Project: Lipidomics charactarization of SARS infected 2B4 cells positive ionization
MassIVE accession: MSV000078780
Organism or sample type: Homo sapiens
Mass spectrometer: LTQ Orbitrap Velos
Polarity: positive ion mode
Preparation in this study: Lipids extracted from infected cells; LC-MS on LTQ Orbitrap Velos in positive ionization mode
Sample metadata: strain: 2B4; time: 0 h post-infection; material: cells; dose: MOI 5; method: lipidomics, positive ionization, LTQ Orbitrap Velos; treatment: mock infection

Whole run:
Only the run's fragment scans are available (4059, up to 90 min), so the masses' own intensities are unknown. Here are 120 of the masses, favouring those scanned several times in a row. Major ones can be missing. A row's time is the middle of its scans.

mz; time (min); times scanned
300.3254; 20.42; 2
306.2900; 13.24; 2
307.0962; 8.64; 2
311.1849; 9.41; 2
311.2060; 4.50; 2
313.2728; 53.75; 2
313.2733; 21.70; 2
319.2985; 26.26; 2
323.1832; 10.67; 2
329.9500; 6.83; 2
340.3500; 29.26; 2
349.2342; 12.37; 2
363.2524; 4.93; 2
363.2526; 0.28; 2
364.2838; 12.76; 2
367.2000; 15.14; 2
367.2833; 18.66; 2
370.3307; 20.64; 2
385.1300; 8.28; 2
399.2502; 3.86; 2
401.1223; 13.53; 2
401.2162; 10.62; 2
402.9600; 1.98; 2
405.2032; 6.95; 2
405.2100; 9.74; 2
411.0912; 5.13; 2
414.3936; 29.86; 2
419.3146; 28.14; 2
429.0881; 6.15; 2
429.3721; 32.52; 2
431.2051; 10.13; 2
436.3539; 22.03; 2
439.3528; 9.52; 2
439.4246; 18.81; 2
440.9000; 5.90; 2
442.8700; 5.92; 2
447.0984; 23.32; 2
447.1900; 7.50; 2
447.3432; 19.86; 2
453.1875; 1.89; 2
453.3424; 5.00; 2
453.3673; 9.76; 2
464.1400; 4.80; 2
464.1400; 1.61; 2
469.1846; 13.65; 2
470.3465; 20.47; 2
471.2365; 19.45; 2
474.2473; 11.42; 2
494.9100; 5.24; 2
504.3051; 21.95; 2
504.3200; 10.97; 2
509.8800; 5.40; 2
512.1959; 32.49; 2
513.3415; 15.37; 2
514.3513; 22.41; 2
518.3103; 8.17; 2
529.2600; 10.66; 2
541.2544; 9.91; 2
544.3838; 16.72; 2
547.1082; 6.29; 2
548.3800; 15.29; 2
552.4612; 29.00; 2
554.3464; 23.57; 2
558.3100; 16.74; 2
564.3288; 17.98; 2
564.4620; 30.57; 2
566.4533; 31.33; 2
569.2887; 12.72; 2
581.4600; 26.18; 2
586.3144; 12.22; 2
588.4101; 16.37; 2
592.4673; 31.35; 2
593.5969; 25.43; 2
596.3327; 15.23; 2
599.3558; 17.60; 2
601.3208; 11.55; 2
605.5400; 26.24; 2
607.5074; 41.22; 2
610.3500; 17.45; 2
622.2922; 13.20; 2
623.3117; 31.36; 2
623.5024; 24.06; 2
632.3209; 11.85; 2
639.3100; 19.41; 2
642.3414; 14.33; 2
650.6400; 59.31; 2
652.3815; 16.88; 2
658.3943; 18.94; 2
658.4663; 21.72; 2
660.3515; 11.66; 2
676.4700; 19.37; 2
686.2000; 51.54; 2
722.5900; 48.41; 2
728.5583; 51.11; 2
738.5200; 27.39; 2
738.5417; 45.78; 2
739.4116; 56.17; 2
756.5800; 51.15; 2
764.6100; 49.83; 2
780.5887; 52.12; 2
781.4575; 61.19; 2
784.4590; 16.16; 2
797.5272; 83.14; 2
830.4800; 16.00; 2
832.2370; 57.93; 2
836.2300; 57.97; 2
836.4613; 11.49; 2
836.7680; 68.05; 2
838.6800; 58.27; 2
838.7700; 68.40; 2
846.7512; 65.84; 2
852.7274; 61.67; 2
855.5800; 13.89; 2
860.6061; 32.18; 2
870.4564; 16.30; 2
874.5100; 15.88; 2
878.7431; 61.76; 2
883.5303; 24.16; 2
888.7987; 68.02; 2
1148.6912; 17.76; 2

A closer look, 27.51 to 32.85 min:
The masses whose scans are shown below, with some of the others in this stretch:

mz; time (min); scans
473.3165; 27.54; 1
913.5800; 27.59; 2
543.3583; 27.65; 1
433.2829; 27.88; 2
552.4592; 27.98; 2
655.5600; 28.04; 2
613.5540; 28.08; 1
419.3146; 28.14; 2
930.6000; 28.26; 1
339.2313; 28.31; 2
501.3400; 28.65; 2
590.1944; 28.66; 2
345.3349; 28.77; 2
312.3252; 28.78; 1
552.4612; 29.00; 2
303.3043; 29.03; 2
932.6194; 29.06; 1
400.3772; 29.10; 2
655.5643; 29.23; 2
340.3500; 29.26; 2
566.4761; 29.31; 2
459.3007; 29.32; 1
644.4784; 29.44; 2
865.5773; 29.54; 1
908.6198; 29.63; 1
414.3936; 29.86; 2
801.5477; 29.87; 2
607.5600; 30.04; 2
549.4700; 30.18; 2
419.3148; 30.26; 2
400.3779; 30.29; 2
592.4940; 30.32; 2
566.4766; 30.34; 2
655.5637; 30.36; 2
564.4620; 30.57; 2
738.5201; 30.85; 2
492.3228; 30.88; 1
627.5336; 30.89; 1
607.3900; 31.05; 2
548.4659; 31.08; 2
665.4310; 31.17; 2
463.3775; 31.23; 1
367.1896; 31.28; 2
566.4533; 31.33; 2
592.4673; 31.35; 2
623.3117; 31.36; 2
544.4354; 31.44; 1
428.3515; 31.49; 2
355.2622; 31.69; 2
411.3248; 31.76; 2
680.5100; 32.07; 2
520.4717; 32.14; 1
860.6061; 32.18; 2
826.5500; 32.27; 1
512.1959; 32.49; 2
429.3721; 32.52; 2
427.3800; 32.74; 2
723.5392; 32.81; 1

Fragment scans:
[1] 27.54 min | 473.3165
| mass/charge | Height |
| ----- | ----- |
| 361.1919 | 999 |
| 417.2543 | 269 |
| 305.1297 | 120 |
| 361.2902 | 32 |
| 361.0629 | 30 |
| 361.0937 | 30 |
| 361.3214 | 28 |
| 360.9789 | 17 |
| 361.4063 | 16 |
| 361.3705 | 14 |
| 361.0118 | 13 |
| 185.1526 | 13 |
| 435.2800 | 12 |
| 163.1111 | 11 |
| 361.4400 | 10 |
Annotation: Ion formula probably C29H46O3P+. (p = 0.72). Likely class: Benzene and substituted derivatives.
Assigned peaks: 305.1297: C17H22O3P+ (loss of C12H24); 361.1919: C21H30O3P+ (loss of C8H16); 417.2543: C25H38O3P+ (loss of C4H8)

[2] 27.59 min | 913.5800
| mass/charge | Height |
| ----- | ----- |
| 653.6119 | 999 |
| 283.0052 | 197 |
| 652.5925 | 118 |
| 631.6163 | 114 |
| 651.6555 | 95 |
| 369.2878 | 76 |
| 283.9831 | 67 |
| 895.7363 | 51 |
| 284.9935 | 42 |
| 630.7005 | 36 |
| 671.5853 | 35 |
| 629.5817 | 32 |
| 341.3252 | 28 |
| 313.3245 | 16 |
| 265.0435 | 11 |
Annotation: C47H87NaO13P+; most likely C47H87O13P as [M+Na]+. No structure assigned. A better scan would help confirm this. (p = 0.76)

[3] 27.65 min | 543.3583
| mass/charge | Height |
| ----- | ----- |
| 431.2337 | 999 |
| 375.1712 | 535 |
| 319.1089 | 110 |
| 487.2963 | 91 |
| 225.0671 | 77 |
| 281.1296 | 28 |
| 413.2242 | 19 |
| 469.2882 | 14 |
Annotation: C33H52O4P+; most likely C33H51O4P as [M+H]+. No structure assigned. (p = 0.88).
Assigned peaks: 225.0671: C11H14O3P+; 319.1089: C17H20O4P+; 375.1712: C21H28O4P+ (loss of C12H24); 431.2337: C25H36O4P+ (loss of C8H16); 487.2963: C29H44O4P+ (loss of C4H8)

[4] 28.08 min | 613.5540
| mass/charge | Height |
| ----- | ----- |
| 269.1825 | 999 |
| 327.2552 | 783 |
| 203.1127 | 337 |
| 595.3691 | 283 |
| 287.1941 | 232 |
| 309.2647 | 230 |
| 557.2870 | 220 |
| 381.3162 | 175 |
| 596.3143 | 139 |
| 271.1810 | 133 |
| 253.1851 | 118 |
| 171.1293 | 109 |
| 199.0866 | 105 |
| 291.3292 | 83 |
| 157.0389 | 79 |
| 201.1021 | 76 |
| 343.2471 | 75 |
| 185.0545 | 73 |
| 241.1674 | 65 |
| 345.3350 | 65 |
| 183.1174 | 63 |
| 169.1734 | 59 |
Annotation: Ion formula probably C41H73O3+. This ion alone may not settle the call. Some main peaks are unassigned, so the spectrum may be mixed.

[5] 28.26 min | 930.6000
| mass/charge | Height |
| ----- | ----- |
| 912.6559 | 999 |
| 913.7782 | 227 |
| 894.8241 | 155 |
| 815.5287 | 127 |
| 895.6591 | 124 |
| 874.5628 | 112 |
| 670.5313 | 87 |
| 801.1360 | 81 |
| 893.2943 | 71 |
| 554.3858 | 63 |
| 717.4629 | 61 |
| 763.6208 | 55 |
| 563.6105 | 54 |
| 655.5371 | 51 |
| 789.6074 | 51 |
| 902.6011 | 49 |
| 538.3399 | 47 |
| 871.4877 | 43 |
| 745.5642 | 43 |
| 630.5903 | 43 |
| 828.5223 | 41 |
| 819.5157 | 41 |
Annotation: Ion formula probably C49H89NO13P+. This ion alone may not settle the call. Some main peaks are unassigned, so the spectrum may be mixed.

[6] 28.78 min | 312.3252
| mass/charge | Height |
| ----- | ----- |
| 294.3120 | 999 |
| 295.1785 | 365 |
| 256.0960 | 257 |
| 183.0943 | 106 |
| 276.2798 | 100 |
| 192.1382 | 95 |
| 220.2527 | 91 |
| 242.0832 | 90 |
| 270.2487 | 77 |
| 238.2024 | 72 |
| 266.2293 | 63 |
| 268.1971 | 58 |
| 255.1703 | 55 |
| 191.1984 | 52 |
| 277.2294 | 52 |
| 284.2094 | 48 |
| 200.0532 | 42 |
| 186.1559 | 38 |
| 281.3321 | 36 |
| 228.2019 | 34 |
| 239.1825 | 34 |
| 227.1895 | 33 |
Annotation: Ion formula probably C20H42NO+.

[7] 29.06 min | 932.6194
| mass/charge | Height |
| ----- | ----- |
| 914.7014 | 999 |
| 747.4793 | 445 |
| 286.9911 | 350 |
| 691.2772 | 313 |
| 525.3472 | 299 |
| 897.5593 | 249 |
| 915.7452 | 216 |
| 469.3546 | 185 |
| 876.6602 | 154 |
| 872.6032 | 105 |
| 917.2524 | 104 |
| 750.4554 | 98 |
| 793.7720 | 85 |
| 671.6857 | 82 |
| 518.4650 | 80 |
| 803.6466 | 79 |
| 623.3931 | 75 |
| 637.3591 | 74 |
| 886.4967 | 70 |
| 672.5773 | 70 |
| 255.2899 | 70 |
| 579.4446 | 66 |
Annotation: Ion formula probably C49H91NO13P+. Some main peaks are unassigned, so the spectrum may be mixed.

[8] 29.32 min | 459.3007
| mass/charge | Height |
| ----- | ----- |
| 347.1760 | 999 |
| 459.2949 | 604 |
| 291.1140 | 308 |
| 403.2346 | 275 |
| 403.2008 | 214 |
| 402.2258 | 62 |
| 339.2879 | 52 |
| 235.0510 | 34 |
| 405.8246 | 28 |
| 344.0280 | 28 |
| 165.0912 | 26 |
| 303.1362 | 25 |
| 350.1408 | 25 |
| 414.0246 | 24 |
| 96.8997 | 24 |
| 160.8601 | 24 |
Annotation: Formula candidates: C28H44O3P+, score 0.13.

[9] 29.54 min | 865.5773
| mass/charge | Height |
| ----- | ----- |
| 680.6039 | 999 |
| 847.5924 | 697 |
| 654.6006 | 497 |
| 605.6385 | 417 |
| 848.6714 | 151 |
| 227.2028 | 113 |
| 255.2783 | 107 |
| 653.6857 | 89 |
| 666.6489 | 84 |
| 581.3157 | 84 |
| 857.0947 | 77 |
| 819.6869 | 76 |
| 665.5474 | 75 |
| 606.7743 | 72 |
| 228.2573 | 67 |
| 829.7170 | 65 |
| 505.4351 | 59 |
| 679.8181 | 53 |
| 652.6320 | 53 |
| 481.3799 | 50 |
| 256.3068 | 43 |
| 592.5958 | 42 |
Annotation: Ion formula probably C45H86O13P+. This ion alone may not settle the call.

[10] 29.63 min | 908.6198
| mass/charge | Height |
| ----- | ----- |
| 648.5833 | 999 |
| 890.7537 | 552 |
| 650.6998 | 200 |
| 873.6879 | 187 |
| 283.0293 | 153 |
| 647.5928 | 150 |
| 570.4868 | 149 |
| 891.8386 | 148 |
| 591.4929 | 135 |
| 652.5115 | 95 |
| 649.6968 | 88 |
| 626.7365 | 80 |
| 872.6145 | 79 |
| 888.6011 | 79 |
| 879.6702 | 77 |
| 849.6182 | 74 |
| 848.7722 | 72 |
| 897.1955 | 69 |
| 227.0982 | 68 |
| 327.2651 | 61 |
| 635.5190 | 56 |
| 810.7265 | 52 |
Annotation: Ion formula probably C47H91NO13P+.

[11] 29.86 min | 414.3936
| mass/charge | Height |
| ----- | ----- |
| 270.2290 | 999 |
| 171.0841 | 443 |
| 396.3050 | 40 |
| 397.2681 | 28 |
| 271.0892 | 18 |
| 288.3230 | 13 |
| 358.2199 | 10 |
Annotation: Composition C25H52NO3+; not identified further. A better scan would help confirm this. Some main peaks are unassigned, so the spectrum may be mixed.

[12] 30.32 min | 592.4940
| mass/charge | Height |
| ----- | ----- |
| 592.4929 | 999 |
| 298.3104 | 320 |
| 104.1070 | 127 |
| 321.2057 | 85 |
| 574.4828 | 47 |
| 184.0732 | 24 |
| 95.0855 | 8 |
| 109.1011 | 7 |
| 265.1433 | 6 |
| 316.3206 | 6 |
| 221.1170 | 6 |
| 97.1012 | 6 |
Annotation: Formula candidates: C36H66NO5+, score 0.89. The first would be C36H65NO5 as [M+H]+. Under C36H66NO5+: assigned ions: 574.4828 C36H64NO4+, 321.2057 C19H29O4+, 298.3104 C19H40NO+, 104.1070 C5H14NO+. Losses from the precursor: H2O to 574.4828.

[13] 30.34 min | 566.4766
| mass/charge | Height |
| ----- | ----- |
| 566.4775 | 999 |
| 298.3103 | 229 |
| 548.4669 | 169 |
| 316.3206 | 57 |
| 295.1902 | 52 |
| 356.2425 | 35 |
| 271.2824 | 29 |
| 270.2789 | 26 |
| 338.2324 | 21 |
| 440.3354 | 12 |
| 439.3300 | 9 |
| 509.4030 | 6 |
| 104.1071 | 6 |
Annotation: Ion formula probably C34H64NO5+. A better scan would help confirm this. (p = 0.81).
Assigned peaks: 270.2789: C17H36NO+; 295.1902: C17H27O4+; 298.3103: C19H40NO+; 316.3206: C19H42NO2+; 338.2324: C19H32NO4+; 356.2425: C19H34NO5+; 440.3354: C25H46NO5+ (loss of C9H18); 548.4669: C34H62NO4+ (loss of H2O); 566.4775: C34H64NO5+ precursor

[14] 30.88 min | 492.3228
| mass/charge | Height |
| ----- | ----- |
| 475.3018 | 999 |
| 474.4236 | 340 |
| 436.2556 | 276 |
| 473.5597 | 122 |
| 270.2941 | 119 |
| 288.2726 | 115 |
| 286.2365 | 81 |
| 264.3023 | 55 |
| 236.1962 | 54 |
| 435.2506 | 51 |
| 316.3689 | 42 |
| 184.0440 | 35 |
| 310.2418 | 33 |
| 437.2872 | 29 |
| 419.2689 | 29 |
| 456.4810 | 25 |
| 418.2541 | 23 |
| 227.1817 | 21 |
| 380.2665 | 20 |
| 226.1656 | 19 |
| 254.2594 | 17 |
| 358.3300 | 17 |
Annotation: Ion formula probably C28H47NO4P+. This ion alone may not settle the call.

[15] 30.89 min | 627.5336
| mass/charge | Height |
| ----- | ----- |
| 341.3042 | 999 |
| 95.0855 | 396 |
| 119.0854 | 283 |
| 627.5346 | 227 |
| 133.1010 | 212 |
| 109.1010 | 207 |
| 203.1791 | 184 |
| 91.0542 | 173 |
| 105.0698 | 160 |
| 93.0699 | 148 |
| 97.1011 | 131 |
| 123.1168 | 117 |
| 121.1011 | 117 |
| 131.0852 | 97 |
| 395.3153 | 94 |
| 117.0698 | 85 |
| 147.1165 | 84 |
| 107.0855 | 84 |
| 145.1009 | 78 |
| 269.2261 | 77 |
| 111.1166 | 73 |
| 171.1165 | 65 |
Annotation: Composition C41H71O4+; not identified further. (p = 0.96). Likely class: Glycerolipids.
Assigned peaks: 91.0542: C7H7+; 93.0699: C7H9+; 95.0855: C7H11+; 97.1011: C7H13+; 105.0698: C8H9+; 107.0855: C8H11+; 109.1010: C8H13+; 111.1166: C8H15+; 117.0698: C9H9+; 119.0854: C9H11+; 121.1011: C9H13+; 123.1168: C9H15+; 131.0852: C10H11+; 133.1010: C10H13+; 145.1009: C11H13+; 147.1165: C11H15+; 171.1165: C13H15+; 203.1791: C15H23+; 269.2261: C20H29+; 341.3042: C21H41O3+; 395.3153: C24H43O4+; 627.5346: C41H71O4+ precursor

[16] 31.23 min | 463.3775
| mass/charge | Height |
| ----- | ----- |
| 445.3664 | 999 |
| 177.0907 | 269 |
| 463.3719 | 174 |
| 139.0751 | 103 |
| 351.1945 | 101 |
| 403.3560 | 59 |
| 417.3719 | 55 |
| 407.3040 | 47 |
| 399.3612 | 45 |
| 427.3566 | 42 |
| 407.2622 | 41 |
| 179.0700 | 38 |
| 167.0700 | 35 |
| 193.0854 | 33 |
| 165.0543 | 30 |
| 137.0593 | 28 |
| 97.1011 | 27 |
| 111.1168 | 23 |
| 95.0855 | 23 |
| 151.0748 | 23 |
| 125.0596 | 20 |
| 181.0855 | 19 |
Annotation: C29H51O4+; most likely C29H50O4 as [M+H]+. No structure assigned. (p = 0.86).
Candidates for C29H50O4 [M+H]+, with the chance of each: CC1=C(C)C(=O)C2(CCC(C)(O)CCCC(C)CCCC(C)CCCC(C)C)OC2(C)C1=O, p=12%; Alpha-Tocospiro A, CC(=O)C1(O)C(C)=C(C)C(=O)C12CCC(C)(CCCC(C)CCCC(C)CCCC(C)C)O2, p=11%; CC1=C(CCC(C)(O)CCCC(C)CCCC(C)CCCC(C)C)C(=O)C2(C)OC2(C)C1=O, p=11%; CC(=O)C12OC(C)(CCCC(C)CCCC(C)CCCC(C)C)CCC1(O)C(=O)C(C)=C2C, p=5%; CC1=C2CCC(C)(CCCC(C)CCCC(C)CCCC(C)C)OC23OC3(C)C(C)(O)C1=O, p=3%; none of these, p=58%
Assigned peaks: 139.0751: C8H11O2+; 177.0907: C11H13O2+; 399.3612: C28H47O+ (loss of CH2O2 + H2O); 403.3560: C27H47O2+ (loss of C2H4O2); 417.3719: C28H49O2+ (loss of CH2O2); 427.3566: C29H47O2+ (loss of 2 H2O); 445.3664: C29H49O3+ (loss of H2O)

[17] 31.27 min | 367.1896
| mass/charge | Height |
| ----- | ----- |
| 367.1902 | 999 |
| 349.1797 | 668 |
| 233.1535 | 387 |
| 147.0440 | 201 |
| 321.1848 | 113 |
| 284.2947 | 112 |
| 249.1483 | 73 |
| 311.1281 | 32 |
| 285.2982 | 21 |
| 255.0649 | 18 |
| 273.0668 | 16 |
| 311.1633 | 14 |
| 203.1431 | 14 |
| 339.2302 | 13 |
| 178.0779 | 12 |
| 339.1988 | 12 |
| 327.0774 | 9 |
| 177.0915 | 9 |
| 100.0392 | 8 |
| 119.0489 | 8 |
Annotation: Composition C23H27O4+; not identified further. (p = 0.99).
Assigned peaks: 147.0440: C9H7O2+; 233.1535: C15H21O2+ (loss of C8H6O2); 249.1483: C15H21O3+ (loss of C8H6O); 311.1281: C19H19O4+ (loss of C4H8); 321.1848: C22H25O2+ (loss of CH2O2); 349.1797: C23H25O3+ (loss of H2O); 367.1902: C23H27O4+ precursor

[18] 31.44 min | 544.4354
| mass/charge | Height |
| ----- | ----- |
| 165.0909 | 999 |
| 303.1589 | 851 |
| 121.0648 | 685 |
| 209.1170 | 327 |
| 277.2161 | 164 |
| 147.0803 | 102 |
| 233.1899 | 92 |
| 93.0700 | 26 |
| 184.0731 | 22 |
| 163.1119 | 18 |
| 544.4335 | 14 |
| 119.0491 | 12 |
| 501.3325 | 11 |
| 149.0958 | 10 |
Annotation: Composition C34H58NO4+; not identified further. (p = 0.98).
Assigned peaks: 121.0648: C8H9O+; 147.0803: C10H11O+; 165.0909: C10H13O2+; 209.1170: C12H17O3+; 233.1899: C16H25O+; 277.2161: C18H29O2+; 303.1589: C18H23O4+; 544.4335: C34H58NO4+ precursor

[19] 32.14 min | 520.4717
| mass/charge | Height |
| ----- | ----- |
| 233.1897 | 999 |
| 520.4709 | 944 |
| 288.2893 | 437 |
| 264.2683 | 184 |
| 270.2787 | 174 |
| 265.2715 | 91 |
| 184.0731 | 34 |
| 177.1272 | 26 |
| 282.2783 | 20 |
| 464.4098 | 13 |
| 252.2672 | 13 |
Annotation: Level 4: C33H61NO3 | [M+H]+.
Assigned peaks: 233.1897: C16H25O+; 264.2683: C18H34N+; 270.2787: C17H36NO+; 288.2893: C17H38NO2+; 520.4709: C33H62NO3+ precursor

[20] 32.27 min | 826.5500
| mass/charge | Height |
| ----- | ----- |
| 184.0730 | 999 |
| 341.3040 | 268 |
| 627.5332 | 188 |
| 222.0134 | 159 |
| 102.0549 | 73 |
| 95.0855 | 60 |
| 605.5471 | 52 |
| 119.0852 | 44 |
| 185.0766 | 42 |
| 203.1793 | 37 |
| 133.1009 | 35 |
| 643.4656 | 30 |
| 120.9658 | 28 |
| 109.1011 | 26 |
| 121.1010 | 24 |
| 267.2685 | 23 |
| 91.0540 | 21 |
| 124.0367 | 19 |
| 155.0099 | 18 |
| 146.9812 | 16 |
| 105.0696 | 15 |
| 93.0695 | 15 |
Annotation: Low-mass fragments fit 102.0549 C4H8NO2+, 95.0855 C7H11+.

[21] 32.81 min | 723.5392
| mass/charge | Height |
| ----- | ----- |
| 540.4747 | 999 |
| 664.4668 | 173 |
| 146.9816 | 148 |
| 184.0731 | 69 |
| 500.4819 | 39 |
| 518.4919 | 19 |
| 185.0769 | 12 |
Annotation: Lipid SM 34:2;O2 (C39H77N2O6P, [M+Na]+); chains and positions are not fixed. (p = 0.97).
Assigned peaks: 146.9816: C2H5NaO4P+; 664.4668: C36H68NNaO6P+ (loss of C3H9N)

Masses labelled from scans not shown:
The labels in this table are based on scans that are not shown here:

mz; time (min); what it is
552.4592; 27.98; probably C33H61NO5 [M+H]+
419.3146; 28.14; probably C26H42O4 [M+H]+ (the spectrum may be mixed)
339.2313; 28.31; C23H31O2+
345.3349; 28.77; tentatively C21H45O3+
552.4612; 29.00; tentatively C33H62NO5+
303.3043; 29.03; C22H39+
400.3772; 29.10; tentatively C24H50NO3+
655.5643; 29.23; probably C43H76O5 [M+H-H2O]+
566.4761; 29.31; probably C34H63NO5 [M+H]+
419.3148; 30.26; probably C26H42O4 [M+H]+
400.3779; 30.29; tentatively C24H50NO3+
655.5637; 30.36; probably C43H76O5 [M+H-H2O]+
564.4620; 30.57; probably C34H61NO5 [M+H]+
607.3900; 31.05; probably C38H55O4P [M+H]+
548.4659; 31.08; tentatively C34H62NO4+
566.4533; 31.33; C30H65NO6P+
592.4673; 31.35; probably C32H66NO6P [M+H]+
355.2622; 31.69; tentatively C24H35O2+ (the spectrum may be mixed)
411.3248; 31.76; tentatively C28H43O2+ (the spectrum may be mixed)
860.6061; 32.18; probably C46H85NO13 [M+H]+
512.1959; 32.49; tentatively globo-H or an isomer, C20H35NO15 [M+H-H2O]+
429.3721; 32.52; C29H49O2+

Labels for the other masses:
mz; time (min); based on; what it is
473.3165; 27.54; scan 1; tentatively C29H46O3P+
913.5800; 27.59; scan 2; probably C47H87O13P [M+Na]+
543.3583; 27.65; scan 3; probably C33H51O4P [M+H]+
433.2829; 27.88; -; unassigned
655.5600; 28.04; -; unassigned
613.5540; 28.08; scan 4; tentatively C41H73O3+ (the spectrum may be mixed)
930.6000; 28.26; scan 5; tentatively C49H89NO13P+ (the spectrum may be mixed)
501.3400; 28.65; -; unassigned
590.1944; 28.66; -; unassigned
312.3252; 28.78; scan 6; tentatively C20H42NO+
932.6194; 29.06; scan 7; tentatively C49H91NO13P+ (the spectrum may be mixed)
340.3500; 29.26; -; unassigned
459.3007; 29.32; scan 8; unassigned
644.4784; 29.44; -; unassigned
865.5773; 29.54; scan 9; tentatively C45H86O13P+
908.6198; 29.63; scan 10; tentatively C47H91NO13P+
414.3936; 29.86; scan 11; probably C25H52NO3+ (the spectrum may be mixed)
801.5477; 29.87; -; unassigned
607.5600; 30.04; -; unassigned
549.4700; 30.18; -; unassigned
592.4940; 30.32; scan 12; unassigned
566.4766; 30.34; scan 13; tentatively C34H64NO5+
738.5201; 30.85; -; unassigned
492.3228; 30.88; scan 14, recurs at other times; tentatively C28H47NO4P+ (perhaps background, or a peak's tail)
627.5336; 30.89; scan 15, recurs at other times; C41H71O4+ (perhaps background, or a peak's tail)
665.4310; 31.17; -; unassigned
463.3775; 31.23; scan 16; probably C29H50O4 [M+H]+
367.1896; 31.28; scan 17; C23H27O4+
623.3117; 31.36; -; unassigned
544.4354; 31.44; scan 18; C34H58NO4+
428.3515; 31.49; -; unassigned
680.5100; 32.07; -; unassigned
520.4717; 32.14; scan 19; probably C33H61NO3 [M+H]+
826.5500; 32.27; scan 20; unassigned
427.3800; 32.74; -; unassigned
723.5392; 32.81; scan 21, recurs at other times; SM 34:2;O2, C39H77N2O6P [M+Na]+ (perhaps background, or a peak's tail)